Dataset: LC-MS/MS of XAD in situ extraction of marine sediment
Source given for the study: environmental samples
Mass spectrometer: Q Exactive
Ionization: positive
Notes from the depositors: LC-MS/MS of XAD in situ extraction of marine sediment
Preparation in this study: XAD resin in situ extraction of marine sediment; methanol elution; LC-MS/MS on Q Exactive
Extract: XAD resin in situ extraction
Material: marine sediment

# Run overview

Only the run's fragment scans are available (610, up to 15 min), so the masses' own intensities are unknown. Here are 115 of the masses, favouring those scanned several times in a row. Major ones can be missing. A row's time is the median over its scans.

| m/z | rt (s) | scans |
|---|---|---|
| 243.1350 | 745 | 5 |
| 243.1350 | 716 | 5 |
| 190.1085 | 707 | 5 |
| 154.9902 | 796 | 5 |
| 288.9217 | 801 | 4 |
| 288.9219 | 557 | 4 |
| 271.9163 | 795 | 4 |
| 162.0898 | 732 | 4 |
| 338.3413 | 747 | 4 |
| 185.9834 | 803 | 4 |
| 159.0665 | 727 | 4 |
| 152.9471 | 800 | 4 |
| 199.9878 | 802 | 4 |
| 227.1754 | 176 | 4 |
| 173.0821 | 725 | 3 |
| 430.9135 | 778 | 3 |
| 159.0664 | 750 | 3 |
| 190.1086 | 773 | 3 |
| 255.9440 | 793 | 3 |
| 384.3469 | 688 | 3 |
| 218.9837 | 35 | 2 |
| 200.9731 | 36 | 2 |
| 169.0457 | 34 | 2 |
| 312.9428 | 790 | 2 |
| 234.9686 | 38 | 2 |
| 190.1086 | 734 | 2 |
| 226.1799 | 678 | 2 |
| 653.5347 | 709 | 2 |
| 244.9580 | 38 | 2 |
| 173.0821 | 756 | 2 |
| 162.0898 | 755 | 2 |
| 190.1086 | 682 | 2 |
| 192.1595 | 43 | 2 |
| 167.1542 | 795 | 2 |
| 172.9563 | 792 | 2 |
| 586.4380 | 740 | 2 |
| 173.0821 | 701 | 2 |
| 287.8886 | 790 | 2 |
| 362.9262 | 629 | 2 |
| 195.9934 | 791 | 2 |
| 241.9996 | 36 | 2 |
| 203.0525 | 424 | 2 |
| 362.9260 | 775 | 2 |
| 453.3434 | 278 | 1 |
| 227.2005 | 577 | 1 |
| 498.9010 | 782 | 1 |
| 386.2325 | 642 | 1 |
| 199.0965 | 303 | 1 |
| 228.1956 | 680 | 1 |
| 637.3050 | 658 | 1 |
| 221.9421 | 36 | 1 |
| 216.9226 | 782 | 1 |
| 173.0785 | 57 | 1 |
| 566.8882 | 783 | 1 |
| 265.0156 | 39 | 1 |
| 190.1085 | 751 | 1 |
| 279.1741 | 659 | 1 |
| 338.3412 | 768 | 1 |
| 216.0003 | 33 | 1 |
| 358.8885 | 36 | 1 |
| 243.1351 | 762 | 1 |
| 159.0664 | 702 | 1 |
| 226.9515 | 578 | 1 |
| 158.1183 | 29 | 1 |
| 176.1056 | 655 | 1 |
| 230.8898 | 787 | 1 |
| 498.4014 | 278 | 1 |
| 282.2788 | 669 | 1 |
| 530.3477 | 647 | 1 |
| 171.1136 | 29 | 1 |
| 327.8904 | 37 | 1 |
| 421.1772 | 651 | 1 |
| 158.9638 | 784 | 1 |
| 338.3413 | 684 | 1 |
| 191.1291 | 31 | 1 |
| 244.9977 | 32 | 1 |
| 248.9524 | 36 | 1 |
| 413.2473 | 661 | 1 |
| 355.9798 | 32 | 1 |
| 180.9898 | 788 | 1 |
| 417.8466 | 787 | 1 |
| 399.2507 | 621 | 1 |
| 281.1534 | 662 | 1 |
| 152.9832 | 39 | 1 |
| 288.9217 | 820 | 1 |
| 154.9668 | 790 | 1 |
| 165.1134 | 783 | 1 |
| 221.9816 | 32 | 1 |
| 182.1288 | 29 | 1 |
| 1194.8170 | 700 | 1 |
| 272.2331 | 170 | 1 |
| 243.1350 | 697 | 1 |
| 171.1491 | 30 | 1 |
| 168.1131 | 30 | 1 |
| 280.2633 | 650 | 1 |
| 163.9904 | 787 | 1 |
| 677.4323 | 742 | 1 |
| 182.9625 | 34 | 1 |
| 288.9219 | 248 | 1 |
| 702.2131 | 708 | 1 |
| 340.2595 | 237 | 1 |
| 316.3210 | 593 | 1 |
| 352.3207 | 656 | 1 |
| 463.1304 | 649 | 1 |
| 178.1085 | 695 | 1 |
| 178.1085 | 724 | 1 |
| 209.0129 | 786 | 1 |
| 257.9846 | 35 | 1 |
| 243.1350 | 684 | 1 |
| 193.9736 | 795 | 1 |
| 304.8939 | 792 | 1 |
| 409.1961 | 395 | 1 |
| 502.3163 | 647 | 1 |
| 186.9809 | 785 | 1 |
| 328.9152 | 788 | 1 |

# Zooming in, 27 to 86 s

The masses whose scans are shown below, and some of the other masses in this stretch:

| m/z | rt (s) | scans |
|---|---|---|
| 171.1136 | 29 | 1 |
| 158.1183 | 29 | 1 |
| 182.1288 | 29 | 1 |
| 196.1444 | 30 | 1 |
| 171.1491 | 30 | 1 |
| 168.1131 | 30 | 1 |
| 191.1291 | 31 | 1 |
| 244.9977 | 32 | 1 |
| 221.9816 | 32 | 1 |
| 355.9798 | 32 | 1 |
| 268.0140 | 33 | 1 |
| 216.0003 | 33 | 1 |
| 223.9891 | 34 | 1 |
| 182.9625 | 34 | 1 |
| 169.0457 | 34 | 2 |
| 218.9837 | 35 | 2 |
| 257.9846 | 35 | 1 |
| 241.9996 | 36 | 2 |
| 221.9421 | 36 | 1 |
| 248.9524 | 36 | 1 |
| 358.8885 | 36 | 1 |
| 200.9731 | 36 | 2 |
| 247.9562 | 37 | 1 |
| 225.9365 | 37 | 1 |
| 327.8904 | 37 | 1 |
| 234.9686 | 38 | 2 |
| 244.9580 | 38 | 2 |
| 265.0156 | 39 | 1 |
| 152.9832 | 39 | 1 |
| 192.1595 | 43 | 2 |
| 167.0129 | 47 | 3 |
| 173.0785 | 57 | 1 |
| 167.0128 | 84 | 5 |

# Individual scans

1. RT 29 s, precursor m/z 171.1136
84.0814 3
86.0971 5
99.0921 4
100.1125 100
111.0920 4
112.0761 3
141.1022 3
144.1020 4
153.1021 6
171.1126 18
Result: Ion C8H15N2O2+, likely [M+H]+ of C8H14N2O2; structure open. Confidence 0.82.
Peak assignments: 171.1126 C8H15N2O2+ (precursor); 153.1021 C8H13N2O+ (loss of H2O); 144.1020 C7H14NO2+ (loss of HCN); 100.1125 C6H14N+ (loss of C2HNO2); 99.0921 C5H11N2+ (loss of C3H4O2); 86.0971 C5H12N+ (loss of C3H3NO2)

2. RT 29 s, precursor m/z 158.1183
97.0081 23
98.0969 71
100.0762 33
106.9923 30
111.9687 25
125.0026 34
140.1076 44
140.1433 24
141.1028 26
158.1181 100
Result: Neutral losses: H2O to 140.1076, C2H4O2 to 98.0969. By mass alone: 140.1076 C8H14NO+, 100.0762 C5H10NO+, 98.0969 C6H12N+.

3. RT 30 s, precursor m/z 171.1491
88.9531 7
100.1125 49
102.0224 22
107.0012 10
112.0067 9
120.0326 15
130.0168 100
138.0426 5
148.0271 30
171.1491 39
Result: The ion is C9H19N2O+. A better scan would help confirm this. Much of the strong signal is not assigned to this ion.

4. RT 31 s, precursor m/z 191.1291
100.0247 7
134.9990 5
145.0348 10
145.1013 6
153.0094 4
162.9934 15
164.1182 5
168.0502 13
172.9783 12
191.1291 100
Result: Ion formula probably C10H15N4+. This spectrum alone may not be enough to confirm it.

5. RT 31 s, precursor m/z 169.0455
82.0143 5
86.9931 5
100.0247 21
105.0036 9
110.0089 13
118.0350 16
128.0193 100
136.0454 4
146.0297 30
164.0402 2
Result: Reads as magnesium adduct ion (MgC5H9N2O3+). Confidence 0.93.

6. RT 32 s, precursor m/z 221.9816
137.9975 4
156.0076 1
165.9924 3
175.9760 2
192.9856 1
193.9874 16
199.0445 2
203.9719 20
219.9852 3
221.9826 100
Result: Neutral losses: H2O to 203.9719, CO to 193.9874.

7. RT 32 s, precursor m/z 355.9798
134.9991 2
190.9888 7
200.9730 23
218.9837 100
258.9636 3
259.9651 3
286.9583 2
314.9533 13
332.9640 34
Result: Likely inorganic or metal-containing ion. Confidence 0.80.

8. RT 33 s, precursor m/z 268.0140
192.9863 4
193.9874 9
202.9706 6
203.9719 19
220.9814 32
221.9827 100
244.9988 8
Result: Likely inorganic or metal-containing ion. Confidence 0.80.

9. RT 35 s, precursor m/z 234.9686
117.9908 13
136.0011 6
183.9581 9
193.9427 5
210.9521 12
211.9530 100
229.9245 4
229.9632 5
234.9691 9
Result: Likely inorganic or metal-containing ion. Confidence 0.80.

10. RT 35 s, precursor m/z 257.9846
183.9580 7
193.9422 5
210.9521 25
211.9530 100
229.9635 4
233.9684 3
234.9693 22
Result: Likely inorganic or metal-containing ion. Confidence 0.80.

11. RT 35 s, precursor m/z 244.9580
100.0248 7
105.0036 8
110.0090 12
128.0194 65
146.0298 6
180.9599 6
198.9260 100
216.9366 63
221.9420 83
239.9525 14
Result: Likely inorganic or metal-containing ion. Confidence 0.80.

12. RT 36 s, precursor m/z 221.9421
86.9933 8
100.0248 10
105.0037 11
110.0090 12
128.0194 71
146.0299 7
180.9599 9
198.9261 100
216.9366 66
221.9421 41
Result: Likely metal adduct ion. Confidence 0.58.

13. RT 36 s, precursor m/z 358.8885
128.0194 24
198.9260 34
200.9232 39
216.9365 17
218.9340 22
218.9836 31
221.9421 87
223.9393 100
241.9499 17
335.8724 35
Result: Likely inorganic or metal-containing ion. Confidence 0.80.

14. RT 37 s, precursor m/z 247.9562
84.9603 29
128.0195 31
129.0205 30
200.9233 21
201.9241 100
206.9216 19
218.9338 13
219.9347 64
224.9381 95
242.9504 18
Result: Likely inorganic or metal-containing ion. Confidence 0.80.

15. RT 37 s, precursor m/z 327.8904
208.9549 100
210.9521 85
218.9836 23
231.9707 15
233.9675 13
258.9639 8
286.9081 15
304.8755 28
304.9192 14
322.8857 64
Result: Likely inorganic or metal-containing ion. Confidence 0.80.

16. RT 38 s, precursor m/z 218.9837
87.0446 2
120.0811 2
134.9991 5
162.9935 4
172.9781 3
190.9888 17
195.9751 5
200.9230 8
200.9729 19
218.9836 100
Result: Likely inorganic or metal-containing ion. Confidence 0.80.

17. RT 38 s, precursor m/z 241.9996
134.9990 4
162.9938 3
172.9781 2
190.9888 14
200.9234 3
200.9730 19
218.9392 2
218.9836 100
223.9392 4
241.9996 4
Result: Likely inorganic or metal-containing ion. Confidence 0.80.

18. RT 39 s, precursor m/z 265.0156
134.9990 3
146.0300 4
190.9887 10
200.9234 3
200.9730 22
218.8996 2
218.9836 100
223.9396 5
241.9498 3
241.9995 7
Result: Likely metal adduct ion. Confidence 0.66.

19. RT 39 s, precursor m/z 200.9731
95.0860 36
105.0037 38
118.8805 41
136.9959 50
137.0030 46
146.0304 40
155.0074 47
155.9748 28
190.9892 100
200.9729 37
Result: Reads as calcium adduct ion (CaC8H3NO3+). A better scan would help confirm this. Confidence 0.91.

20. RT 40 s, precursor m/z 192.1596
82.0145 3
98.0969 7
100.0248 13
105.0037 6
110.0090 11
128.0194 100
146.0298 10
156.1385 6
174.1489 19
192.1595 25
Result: The ion is C9H22NO3+. Much of the strong signal is not assigned to this ion.

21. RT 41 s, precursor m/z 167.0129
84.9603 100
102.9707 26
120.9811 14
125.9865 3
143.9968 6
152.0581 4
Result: Likely inorganic or metal-containing ion. Confidence 0.80.

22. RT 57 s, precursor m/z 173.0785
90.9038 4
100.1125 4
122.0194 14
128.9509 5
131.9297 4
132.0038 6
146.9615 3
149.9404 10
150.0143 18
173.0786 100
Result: Ion formula probably C6H14NaO4+. This ion alone may not settle the call.

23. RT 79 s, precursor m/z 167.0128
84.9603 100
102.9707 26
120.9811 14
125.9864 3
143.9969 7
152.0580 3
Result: Likely inorganic or metal-containing ion. Confidence 0.80.

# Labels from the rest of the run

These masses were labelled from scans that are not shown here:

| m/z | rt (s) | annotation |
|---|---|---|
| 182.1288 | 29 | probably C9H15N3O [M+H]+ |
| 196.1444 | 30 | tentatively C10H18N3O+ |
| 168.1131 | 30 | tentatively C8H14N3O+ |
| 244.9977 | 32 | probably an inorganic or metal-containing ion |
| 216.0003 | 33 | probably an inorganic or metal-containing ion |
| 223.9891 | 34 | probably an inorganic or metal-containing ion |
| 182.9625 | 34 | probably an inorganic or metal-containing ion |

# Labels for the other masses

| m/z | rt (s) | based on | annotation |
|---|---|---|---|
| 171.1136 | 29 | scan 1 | probably C8H14N2O2 [M+H]+ |
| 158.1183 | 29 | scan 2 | unassigned |
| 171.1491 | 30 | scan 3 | probably C9H19N2O+ (the spectrum may be mixed) |
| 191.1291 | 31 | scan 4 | tentatively C10H15N4+ |
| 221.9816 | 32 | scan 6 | unassigned |
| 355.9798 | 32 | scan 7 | probably an inorganic or metal-containing ion |
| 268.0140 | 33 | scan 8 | probably an inorganic or metal-containing ion |
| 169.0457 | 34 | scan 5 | probably a magnesium adduct ion |
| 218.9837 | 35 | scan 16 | probably an inorganic or metal-containing ion |
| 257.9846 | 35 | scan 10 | probably an inorganic or metal-containing ion |
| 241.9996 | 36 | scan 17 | probably an inorganic or metal-containing ion |
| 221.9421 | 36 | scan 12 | probably a metal adduct ion |
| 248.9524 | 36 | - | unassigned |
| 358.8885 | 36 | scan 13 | probably an inorganic or metal-containing ion |
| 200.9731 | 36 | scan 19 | probably a calcium adduct ion |
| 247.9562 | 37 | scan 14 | probably an inorganic or metal-containing ion |
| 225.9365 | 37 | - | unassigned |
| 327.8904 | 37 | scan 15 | probably an inorganic or metal-containing ion |
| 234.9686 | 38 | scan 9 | probably an inorganic or metal-containing ion |
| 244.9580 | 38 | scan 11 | probably an inorganic or metal-containing ion |
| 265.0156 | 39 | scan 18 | probably a metal adduct ion |
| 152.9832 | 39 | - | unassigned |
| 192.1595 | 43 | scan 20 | probably C9H22NO3+ (the spectrum may be mixed) |
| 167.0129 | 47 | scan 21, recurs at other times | probably an inorganic or metal-containing ion (perhaps background, or a peak's tail) |
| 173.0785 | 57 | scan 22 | tentatively C6H14NaO4+ |
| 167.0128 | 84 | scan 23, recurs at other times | probably an inorganic or metal-containing ion (perhaps background, or a peak's tail) |